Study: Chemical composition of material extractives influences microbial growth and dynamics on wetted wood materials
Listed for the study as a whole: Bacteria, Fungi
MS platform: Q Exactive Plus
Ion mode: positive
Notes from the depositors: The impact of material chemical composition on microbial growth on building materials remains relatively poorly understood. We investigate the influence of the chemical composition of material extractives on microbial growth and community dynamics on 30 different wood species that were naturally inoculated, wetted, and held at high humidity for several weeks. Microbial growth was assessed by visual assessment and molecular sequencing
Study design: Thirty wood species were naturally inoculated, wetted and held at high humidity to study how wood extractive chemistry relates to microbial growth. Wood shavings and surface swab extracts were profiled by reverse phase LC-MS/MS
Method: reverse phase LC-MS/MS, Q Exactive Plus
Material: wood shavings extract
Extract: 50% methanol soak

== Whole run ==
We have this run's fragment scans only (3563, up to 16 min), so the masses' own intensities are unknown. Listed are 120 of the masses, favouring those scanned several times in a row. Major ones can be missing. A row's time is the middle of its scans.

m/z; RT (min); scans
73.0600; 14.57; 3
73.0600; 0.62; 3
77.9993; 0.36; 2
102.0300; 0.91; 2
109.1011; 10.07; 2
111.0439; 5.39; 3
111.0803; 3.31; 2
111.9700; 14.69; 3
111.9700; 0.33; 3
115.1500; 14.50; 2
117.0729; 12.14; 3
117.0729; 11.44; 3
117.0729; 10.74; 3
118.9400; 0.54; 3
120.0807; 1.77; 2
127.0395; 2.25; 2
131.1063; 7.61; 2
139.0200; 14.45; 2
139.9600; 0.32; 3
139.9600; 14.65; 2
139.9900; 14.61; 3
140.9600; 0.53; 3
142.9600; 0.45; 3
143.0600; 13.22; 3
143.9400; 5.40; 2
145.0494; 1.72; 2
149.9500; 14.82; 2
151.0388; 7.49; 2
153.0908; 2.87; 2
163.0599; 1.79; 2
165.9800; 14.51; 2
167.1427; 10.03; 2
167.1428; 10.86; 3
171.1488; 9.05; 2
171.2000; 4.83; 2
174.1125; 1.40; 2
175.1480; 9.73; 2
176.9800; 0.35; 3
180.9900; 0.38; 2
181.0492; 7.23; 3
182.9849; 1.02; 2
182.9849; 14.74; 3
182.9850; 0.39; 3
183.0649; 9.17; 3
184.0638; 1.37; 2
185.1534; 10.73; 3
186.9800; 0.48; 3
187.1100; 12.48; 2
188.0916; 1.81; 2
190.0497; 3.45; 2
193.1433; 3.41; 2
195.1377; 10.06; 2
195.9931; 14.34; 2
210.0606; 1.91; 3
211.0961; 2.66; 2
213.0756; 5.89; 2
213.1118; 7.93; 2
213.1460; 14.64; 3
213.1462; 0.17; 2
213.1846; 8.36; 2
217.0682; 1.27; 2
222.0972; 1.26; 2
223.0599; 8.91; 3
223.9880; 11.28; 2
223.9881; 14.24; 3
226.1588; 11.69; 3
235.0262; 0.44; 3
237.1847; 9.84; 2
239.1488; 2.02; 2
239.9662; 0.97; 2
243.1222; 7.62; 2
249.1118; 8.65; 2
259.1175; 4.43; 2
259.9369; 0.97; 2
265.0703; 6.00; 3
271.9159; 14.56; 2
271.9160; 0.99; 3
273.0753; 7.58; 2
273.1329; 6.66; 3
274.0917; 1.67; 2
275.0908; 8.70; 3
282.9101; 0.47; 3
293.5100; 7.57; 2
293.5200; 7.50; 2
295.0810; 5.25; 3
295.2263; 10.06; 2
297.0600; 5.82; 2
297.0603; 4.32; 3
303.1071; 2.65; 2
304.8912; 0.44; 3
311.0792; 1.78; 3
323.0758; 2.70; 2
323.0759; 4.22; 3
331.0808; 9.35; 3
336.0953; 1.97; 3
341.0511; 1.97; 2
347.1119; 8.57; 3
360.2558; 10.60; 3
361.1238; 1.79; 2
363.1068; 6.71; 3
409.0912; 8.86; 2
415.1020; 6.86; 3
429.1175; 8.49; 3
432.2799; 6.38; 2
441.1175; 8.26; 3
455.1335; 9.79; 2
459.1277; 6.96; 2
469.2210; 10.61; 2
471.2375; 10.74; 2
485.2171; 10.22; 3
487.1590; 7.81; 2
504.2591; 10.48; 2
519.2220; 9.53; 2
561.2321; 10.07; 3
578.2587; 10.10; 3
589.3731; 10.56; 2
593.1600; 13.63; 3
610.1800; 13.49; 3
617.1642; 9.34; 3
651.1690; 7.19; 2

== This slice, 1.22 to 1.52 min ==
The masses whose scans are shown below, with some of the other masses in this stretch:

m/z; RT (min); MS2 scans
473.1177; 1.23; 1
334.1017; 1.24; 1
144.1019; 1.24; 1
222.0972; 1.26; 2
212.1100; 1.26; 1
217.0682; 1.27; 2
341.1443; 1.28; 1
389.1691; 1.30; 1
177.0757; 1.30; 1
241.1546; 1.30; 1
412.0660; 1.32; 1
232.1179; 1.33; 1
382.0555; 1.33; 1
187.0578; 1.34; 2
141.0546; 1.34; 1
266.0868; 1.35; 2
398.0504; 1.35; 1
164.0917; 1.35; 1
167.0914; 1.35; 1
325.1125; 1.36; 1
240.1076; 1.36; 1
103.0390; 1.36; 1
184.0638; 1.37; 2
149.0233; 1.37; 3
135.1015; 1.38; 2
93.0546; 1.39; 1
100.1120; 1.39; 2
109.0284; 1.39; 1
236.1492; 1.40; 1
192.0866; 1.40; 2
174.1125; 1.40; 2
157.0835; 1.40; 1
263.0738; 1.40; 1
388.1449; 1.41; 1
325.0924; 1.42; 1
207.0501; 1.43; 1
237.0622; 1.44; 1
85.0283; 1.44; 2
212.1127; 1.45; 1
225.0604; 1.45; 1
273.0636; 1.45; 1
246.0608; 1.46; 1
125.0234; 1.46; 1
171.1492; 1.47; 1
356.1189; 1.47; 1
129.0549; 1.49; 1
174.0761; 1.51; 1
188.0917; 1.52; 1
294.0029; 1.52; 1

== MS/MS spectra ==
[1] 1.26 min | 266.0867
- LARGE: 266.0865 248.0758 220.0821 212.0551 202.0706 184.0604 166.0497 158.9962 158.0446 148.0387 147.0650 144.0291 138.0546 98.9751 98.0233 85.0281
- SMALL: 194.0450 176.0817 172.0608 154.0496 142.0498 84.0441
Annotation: C9H16NO8+; most likely C9H15NO8 as [M+H]+. No structure assigned. (p = 0.96).
Fragment ions:
- 84.0441 C4H6NO+
- 85.0281 C4H5O2+
- 98.0233 C4H4NO2+
- 138.0546 C7H8NO2+
- 142.0498 C6H8NO3+
- 144.0291 C5H6NO4+
- 147.0650 C6H11O4+
- 148.0387 C8H6NO2+
- 154.0496 C7H8NO3+
- 158.0446 C6H8NO4+
- 166.0497 C8H8NO3+
- 172.0608 C7H10NO4+
- 184.0604 C8H10NO4+
- 194.0450 C9H8NO4+
- 202.0706 C8H12NO5+
- 212.0551 C9H10NO5+
- 220.0821 C8H14NO6+
- 248.0758 C9H14NO7+
- 266.0865 precursor

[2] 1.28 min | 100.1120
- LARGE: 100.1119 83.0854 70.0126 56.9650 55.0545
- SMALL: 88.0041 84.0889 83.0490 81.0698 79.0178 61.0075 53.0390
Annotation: Composition C6H14N+; not identified further. (p = 0.99). Class: Organonitrogen compounds.
Fragment ions:
- 55.0545 C4H7+
- 83.0854 C6H11+
- 100.1119 precursor

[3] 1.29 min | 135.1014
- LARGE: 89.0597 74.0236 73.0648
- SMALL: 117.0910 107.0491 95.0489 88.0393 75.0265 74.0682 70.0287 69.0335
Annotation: [M+H]+ of C6H14O3, probably 2-(2-Ethoxyethoxy)ethanol, CCOCCOCCO. (p = 0.81). Class: Organooxygen compounds.
Ranked candidates for C6H14O3 [M+H]+:
- 2-(2-Ethoxyethoxy)ethanol, CCOCCOCCO (81%)
- none of these (19%)
Fragment ions:
- 69.0335 C4H5O+
- 73.0648 C4H9O+ (*CCOCC)
- 89.0597 C4H9O2+

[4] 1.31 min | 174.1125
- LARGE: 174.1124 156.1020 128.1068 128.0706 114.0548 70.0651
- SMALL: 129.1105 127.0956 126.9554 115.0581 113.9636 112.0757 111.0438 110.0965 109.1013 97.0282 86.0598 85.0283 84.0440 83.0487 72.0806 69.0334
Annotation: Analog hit: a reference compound | CCCNC(CCC(=O)O)C(=O)O | [M+H]+ | delta -15.9949 | -O. 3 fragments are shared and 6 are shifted. So [M+H]+ of C8H15NO3. Treat the relationship as a lead only.
Fragment ions:
- 69.0334 C4H5O+
- 84.0440 C4H6NO+
- 85.0283 C4H5O2+
- 86.0598 C4H8NO+
- 110.0965 C7H12N+
- 114.0548 C5H8NO2+
- 128.1068 C7H14NO+
- 156.1020 C8H14NO2+
- 174.1124 precursor

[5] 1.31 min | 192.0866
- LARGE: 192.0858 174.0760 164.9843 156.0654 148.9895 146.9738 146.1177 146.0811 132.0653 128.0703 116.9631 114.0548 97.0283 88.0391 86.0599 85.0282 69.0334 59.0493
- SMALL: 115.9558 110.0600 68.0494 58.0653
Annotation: C7H14NO5+; most likely C7H13NO5 as [M+H]+. No structure assigned. (p = 0.99). Class: Carboxylic acids and derivatives.
Fragment ions:
- 58.0653 C3H8N+
- 59.0493 C3H7O+
- 68.0494 C4H6N+
- 69.0334 C4H5O+
- 85.0282 C4H5O2+
- 86.0599 C4H8NO+
- 88.0391 C3H6NO2+
- 97.0283 C5H5O2+
- 110.0600 C6H8NO+
- 114.0548 C5H8NO2+
- 128.0703 C6H10NO2+
- 132.0653 C5H10NO3+
- 146.0811 C6H12NO3+
- 156.0654 C7H10NO3+
- 174.0760 C7H12NO4+
- 192.0858 precursor

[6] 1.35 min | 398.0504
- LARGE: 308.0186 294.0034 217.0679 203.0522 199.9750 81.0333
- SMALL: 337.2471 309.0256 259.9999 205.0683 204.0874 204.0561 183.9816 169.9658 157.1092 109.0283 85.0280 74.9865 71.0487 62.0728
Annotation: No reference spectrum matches. Candidate ion formulas, none certain: C17H14F2NO6S+ 0.22; C20H16NO4S2+ 0.22. Small ions: 109.0283 C6H5O2+, 85.0280 C4H5O2+.

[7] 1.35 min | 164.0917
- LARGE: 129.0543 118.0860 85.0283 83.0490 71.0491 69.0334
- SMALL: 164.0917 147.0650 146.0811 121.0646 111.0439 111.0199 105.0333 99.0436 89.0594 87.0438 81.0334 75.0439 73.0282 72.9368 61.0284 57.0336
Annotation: C6H14NO4+; most likely C6H10O4 as [M+NH4]+. No structure assigned. (p = 0.81).
Fragment ions:
- 57.0336 C3H5O+
- 61.0284 C2H5O2+
- 69.0334 C4H5O+
- 71.0491 C4H7O+
- 73.0282 C3H5O2+
- 75.0439 C3H7O2+
- 81.0334 C5H5O+
- 83.0490 C5H7O+
- 85.0283 C4H5O2+
- 87.0438 C4H7O2+
- 99.0436 C5H7O2+
- 111.0439 C6H7O2+
- 129.0543 C6H9O3+
- 147.0650 C6H11O4+
- 164.0917 precursor

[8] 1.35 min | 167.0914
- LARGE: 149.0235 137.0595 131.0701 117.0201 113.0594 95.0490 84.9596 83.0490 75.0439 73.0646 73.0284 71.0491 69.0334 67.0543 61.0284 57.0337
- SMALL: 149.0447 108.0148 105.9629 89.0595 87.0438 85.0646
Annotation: C6H15O5+; most likely C6H14O5 as [M+H]+. No structure assigned. (p = 0.95). Class: Organooxygen compounds.
Ranked candidates for C6H14O5 [M+H]+:
- Fucitol, CC(O)C(O)C(O)C(O)CO (10%)
- hexane-1,2,3,4,6-pentol, OCCC(O)C(O)C(O)CO (9%)
- 3-deoxyhexitol, OCC(O)CC(O)C(O)CO (6%)
- none of these (75%)
Fragment ions:
- 57.0337 C3H5O+
- 61.0284 C2H5O2+
- 67.0543 C5H7+
- 69.0334 C4H5O+
- 71.0491 C4H7O+
- 73.0284 C3H5O2+
- 73.0646 C4H9O+
- 75.0439 C3H7O2+
- 83.0490 C5H7O+
- 85.0646 C5H9O+
- 87.0438 C4H7O2+
- 89.0595 C4H9O2+
- 95.0490 C6H7O+
- 113.0594 C6H9O2+
- 131.0701 C6H11O3+

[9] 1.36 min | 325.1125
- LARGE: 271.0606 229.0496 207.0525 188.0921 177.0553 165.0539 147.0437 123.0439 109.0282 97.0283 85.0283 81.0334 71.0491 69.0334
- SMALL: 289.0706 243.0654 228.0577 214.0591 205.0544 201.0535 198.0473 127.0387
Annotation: Composition C12H21O10+; not identified further. (p = 0.95).
Fragment ions:
- 69.0334 C4H5O+
- 71.0491 C4H7O+
- 81.0334 C5H5O+
- 85.0283 C4H5O2+
- 97.0283 C5H5O2+
- 109.0282 C6H5O2+
- 123.0439 C7H7O2+
- 127.0387 C6H7O3+
- 147.0437 C9H7O2+
- 165.0539 C9H9O3+
- 177.0553 C10H9O3+

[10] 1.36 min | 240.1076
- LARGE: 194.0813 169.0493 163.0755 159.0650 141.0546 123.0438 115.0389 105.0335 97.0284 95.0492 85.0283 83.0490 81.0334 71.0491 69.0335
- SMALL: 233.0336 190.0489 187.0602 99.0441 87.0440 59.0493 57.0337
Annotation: C8H18NO7+; most likely C8H14O7 as [M+NH4]+. No structure assigned. (p = 0.98).
Fragment ions:
- 57.0337 C3H5O+
- 59.0493 C3H7O+
- 69.0335 C4H5O+
- 71.0491 C4H7O+
- 81.0334 C5H5O+
- 83.0490 C5H7O+
- 85.0283 C4H5O2+
- 87.0440 C4H7O2+
- 95.0492 C6H7O+
- 97.0284 C5H5O2+
- 99.0441 C5H7O2+
- 105.0335 C7H5O+
- 115.0389 C5H7O3+
- 123.0438 C7H7O2+
- 141.0546 C7H9O3+
- 159.0650 C7H11O4+
- 169.0493 C8H9O4+
- 187.0602 C8H11O5+

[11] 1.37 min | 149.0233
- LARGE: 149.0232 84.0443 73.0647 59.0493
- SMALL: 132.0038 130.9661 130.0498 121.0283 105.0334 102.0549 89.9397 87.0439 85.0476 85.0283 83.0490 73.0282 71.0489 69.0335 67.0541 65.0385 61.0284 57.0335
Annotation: Best ion formula, uncertain: C8H5O3+. A better scan would help confirm this.

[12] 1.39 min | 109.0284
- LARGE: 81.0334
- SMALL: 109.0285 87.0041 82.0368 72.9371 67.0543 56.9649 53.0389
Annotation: Composition C6H5O2+; not identified further. Possibly formed in the source. (p = 1.00).
Fragment ions:
- 53.0389 C4H5+
- 81.0334 C5H5O+
- 109.0285 precursor

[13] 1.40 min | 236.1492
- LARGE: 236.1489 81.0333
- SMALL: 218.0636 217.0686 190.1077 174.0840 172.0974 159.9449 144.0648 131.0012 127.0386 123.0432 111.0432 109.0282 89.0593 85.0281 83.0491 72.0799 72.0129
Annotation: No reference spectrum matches. Candidate ion formulas, none certain: C10H22NO5+ 0.68. Assuming C10H22NO5+: fragments: 190.1077 C8H16NO4+, 172.0974 C8H14NO3+, 127.0386 C6H7O3+, 123.0432 C7H7O2+, 111.0432 C6H7O2+, 109.0282 C6H5O2+, 89.0593 C4H9O2+, 85.0281 C4H5O2+, 83.0491 C5H7O+, 81.0333 C5H5O+.

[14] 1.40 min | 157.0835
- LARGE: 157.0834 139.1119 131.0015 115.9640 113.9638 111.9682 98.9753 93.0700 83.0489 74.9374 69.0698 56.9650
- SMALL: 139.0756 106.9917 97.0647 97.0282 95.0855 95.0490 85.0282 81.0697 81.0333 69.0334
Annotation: Best ion formula, uncertain: C6H14NaO3+. A better scan would help confirm this. Much of the strong signal is not assigned to this ion.

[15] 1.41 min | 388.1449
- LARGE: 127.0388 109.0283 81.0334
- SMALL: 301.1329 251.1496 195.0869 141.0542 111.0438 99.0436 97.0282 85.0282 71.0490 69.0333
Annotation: C13H26NO12+; most likely C13H22O12 as [M+NH4]+. No structure assigned. A better scan would help confirm this. (p = 0.85).
Fragment ions:
- 69.0333 C4H5O+
- 81.0334 C5H5O+
- 85.0282 C4H5O2+
- 97.0282 C5H5O2+
- 99.0436 C5H7O2+
- 109.0283 C6H5O2+
- 127.0388 C6H7O3+
- 251.1496 C11H23O6+

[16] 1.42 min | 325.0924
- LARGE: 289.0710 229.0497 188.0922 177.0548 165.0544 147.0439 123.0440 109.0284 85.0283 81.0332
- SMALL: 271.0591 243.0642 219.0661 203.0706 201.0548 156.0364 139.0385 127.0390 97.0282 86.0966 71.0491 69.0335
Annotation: C15H17O8+; most likely C15H16O8 as [M+H]+. No structure assigned. (p = 0.81).
Fragment ions:
- 69.0335 C4H5O+
- 71.0491 C4H7O+
- 81.0332 C5H5O+
- 85.0283 C4H5O2+
- 97.0282 C5H5O2+
- 109.0284 C6H5O2+
- 123.0440 C7H7O2+
- 127.0390 C6H7O3+
- 139.0385 C7H7O3+
- 147.0439 C9H7O2+
- 165.0544 C9H9O3+
- 177.0548 C10H9O3+
- 201.0548 C12H9O3+
- 203.0706 C12H11O3+
- 219.0661 C12H11O4+
- 229.0497 C13H9O4+
- 243.0642 C14H11O4+
- 271.0591 C15H11O5+
- 289.0710 C15H13O6+

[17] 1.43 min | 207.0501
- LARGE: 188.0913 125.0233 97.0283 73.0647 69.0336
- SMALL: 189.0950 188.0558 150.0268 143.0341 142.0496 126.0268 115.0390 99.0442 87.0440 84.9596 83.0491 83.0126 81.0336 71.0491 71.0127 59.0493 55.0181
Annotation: C7H11O7+; most likely C7H10O7 as [M+H]+. No structure assigned. (p = 0.98).
Fragment ions:
- 59.0493 C3H7O+
- 69.0336 C4H5O+
- 71.0127 C3H3O2+
- 73.0647 C4H9O+
- 81.0336 C5H5O+
- 83.0126 C4H3O2+
- 97.0283 C5H5O2+
- 99.0442 C5H7O2+
- 115.0390 C5H7O3+
- 125.0233 C6H5O3+
- 143.0341 C6H7O4+

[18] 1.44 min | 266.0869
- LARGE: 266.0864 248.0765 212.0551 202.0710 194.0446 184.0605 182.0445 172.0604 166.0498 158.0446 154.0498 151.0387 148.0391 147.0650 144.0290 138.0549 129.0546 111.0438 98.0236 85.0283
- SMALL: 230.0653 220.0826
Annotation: C9H16NO8+; most likely C9H15NO8 as [M+H]+. No structure assigned. (p = 0.93).
Fragment ions:
- 85.0283 C4H5O2+
- 98.0236 C4H4NO2+
- 111.0438 C6H7O2+
- 129.0546 C6H9O3+
- 138.0549 C7H8NO2+
- 144.0290 C5H6NO4+
- 147.0650 C6H11O4+
- 148.0391 C8H6NO2+
- 151.0387 C8H7O3+
- 154.0498 C7H8NO3+
- 158.0446 C6H8NO4+
- 166.0498 C8H8NO3+
- 172.0604 C7H10NO4+
- 182.0445 C8H8NO4+
- 184.0605 C8H10NO4+
- 194.0446 C9H8NO4+
- 202.0710 C8H12NO5+
- 212.0551 C9H10NO5+
- 230.0653 C9H12NO6+
- 248.0765 C9H14NO7+
- 266.0864 precursor

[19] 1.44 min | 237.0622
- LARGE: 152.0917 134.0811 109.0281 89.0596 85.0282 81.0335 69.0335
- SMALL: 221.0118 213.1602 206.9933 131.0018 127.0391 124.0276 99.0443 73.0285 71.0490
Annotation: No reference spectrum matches. Formula: undetermined. Small ions: 134.0811 C5H12NO3+, 127.0391 C6H7O3+, 99.0443 C5H7O2+, 89.0596 C4H9O2+, 85.0282 C4H5O2+, 81.0335 C5H5O+, 73.0285 C3H5O2+, 69.0335 C4H5O+.

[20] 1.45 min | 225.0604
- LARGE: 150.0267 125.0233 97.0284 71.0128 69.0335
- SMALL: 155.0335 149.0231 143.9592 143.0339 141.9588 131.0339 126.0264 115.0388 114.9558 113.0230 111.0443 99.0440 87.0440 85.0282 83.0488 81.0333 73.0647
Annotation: C7H13O8+; most likely C7H12O8 as [M+H]+. No structure assigned. (p = 0.97).
Fragment ions:
- 69.0335 C4H5O+
- 71.0128 C3H3O2+
- 81.0333 C5H5O+
- 83.0488 C5H7O+
- 85.0282 C4H5O2+
- 97.0284 C5H5O2+
- 111.0443 C6H7O2+
- 115.0388 C5H7O3+
- 125.0233 C6H5O3+
- 143.0339 C6H7O4+

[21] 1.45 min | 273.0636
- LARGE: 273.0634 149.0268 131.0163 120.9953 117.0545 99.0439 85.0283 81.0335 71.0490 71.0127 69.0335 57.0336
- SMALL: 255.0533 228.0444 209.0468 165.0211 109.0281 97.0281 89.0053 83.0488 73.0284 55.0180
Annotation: C8H17O8S+; most likely C8H16O8S as [M+H]+. No structure assigned. (p = 0.90). Class: Organooxygen compounds.
Ranked candidates for C8H16O8S [M+H]+:
- O=C(O)C(O)CS(=O)CC(O)C(O)C(O)CO (in silico) (17%)
- none of these (83%)
Fragment ions:
- 55.0180 C3H3O+
- 57.0336 C3H5O+
- 69.0335 C4H5O+
- 71.0127 C3H3O2+
- 71.0490 C4H7O+
- 73.0284 C3H5O2+
- 81.0335 C5H5O+
- 83.0488 C5H7O+
- 85.0283 C4H5O2+
- 89.0053 C3H5OS+
- 97.0281 C5H5O2+
- 99.0439 C5H7O2+
- 109.0281 C6H5O2+
- 117.0545 C5H9O3+
- 120.9953 C3H5O3S+
- 131.0163 C5H7O2S+
- 149.0268 C5H9O3S+
- 165.0211 C5H9O4S+
- 209.0468 C7H13O5S+
- 255.0533 C8H15O7S+
- 273.0634 precursor

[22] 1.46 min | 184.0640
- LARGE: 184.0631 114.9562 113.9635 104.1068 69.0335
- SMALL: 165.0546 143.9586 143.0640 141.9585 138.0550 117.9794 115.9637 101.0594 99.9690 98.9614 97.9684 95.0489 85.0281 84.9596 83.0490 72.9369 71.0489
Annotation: [M+H]+ of C5H13NO4S; best candidate, uncertain: choline sulfate, C[N+](C)(C)CCOS(=O)(=O)[O-].

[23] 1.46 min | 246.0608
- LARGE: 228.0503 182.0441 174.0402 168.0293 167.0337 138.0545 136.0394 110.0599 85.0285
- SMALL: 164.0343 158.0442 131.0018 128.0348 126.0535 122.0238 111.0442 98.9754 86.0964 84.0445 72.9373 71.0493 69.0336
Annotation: C9H12NO7+; most likely C9H11NO7 as [M+H]+. No structure assigned. (p = 0.72).
Fragment ions:
- 69.0336 C4H5O+
- 71.0493 C4H7O+
- 84.0445 C4H6NO+
- 85.0285 C4H5O2+
- 110.0599 C6H8NO+
- 111.0442 C6H7O2+
- 122.0238 C6H4NO2+
- 128.0348 C5H6NO3+
- 136.0394 C7H6NO2+
- 138.0545 C7H8NO2+
- 158.0442 C6H8NO4+
- 164.0343 C8H6NO3+
- 167.0337 C8H7O4+
- 168.0293 C7H6NO4+
- 174.0402 C6H8NO5+
- 182.0441 C8H8NO4+
- 228.0503 C9H10NO6+

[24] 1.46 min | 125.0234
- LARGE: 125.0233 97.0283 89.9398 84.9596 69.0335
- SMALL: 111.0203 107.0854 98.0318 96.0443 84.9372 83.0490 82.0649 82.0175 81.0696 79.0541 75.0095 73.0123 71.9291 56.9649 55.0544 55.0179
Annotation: C6H5O3+; most likely C6H4O3 as [M+H]+. No structure assigned. (p = 0.74).
Ranked candidates for C6H4O3 [M+H]+:
- 2,5-Furandicarboxaldehyde, O=Cc1ccc(C=O)o1 (9%)
- O=C1C=CC(O)=CC1=O (in silico) (5%)
- none of these (86%)
Fragment ions:
- 69.0335 C4H5O+
- 97.0283 C5H5O2+
- 125.0233 precursor

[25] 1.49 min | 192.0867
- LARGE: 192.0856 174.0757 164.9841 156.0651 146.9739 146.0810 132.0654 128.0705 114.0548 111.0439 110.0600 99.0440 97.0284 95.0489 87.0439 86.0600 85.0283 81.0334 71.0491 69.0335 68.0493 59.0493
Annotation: C7H14NO5+; most likely C7H13NO5 as [M+H]+. No structure assigned. (p = 0.99). Class: Carboxylic acids and derivatives.
Fragment ions:
- 59.0493 C3H7O+
- 68.0493 C4H6N+
- 69.0335 C4H5O+
- 71.0491 C4H7O+
- 81.0334 C5H5O+
- 85.0283 C4H5O2+
- 86.0600 C4H8NO+
- 87.0439 C4H7O2+
- 95.0489 C6H7O+
- 97.0284 C5H5O2+
- 99.0440 C5H7O2+
- 110.0600 C6H8NO+
- 111.0439 C6H7O2+
- 114.0548 C5H8NO2+
- 128.0705 C6H10NO2+
- 132.0654 C5H10NO3+
- 146.0810 C6H12NO3+
- 156.0651 C7H10NO3+
- 174.0757 C7H12NO4+
- 192.0856 precursor

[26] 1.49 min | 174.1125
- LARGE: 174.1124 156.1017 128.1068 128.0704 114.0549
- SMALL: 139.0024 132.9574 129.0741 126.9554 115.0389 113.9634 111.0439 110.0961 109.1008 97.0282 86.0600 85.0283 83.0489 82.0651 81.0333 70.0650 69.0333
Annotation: C8H16NO3+; most likely C8H15NO3 as [M+H]+. No structure assigned. (p = 0.93). Class: Carboxylic acids and derivatives.
Ranked candidates for C8H15NO3 [M+H]+:
- 1-(3-hydroxypropyl)pyrrolidine-2-carboxylic acid, O=C(O)C1CCCN1CCCO (35%)
- 1-(1-hydroxypropan-2-yl)pyrrolidine-2-carboxylic acid, CC(CO)N1CCCC1C(=O)O (4%)
- none of these (61%)
Fragment ions:
- 69.0333 C4H5O+
- 82.0651 C5H8N+
- 83.0489 C5H7O+
- 85.0283 C4H5O2+
- 97.0282 C5H5O2+
- 110.0961 C7H12N+
- 114.0549 C5H8NO2+
- 128.0704 C6H10NO2+
- 128.1068 C7H14NO+
- 156.1017 C8H14NO2+
- 174.1124 precursor

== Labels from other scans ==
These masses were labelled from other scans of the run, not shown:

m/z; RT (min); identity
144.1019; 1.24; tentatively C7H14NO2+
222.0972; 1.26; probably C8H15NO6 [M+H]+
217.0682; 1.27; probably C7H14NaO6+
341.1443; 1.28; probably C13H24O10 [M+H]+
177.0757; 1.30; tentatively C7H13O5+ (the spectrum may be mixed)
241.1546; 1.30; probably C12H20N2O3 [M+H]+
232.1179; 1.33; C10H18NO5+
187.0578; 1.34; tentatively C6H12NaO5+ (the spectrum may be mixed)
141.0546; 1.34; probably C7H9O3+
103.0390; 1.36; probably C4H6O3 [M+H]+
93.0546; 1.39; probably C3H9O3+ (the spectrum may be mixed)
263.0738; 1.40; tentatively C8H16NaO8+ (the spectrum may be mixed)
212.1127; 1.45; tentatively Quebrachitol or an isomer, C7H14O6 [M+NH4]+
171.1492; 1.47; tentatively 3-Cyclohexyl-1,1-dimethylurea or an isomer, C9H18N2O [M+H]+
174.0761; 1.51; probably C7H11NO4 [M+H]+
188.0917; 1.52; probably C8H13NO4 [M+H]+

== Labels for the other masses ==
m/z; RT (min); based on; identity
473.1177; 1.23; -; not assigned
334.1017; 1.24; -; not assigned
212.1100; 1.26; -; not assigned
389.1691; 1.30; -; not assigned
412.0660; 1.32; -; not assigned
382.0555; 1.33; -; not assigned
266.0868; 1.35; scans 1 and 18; probably C9H15NO8 [M+H]+
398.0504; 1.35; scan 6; not assigned
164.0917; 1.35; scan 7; probably C6H10O4 [M+NH4]+
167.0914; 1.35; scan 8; probably C6H14O5 [M+H]+
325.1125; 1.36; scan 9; C12H21O10+
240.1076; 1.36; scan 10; probably C8H14O7 [M+NH4]+
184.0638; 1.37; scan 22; tentatively choline sulfate, C5H13NO4S [M+H]+
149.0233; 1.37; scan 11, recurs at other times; tentatively C8H5O3+ (perhaps background, or a peak's tail)
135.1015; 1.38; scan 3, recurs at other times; likely 2-(2-Ethoxyethoxy)ethanol, C6H14O3 [M+H]+, usually a lab contaminant (perhaps background, or a peak's tail)
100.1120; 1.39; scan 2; C6H14N+
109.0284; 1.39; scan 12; C6H5O2+
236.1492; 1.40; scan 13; not assigned
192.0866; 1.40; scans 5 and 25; probably C7H13NO5 [M+H]+
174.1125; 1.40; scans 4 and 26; probably C8H15NO3 [M+H]+
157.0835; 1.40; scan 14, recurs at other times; tentatively C6H14NaO3+ (the spectrum may be mixed) (perhaps background, or a peak's tail)
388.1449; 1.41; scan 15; probably C13H22O12 [M+NH4]+
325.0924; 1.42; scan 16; probably C15H16O8 [M+H]+
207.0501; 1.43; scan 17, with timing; probably [M+H-H2O]+ of the molecule that gives 225.0604 (C7H12O8)
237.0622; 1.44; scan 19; not assigned
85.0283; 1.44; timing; probably [M+H-H2O]+ of the molecule that gives 103.0390 (C4H6O3)
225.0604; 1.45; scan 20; probably C7H12O8 [M+H]+
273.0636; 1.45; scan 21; probably C8H16O8S [M+H]+
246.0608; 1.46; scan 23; probably C9H11NO7 [M+H]+
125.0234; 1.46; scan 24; probably C6H4O3 [M+H]+
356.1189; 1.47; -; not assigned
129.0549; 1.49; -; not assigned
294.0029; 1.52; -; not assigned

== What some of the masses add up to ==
- At 1.36 min, 2 masses probably come from one molecule, C4H6O3: 103.0390 [M+H]+ and 85.0283 [M+H-H2O]+.
- At 1.45 min, 2 masses probably come from one molecule, C7H12O8: 225.0604 [M+H]+ and 207.0501 [M+H-H2O]+.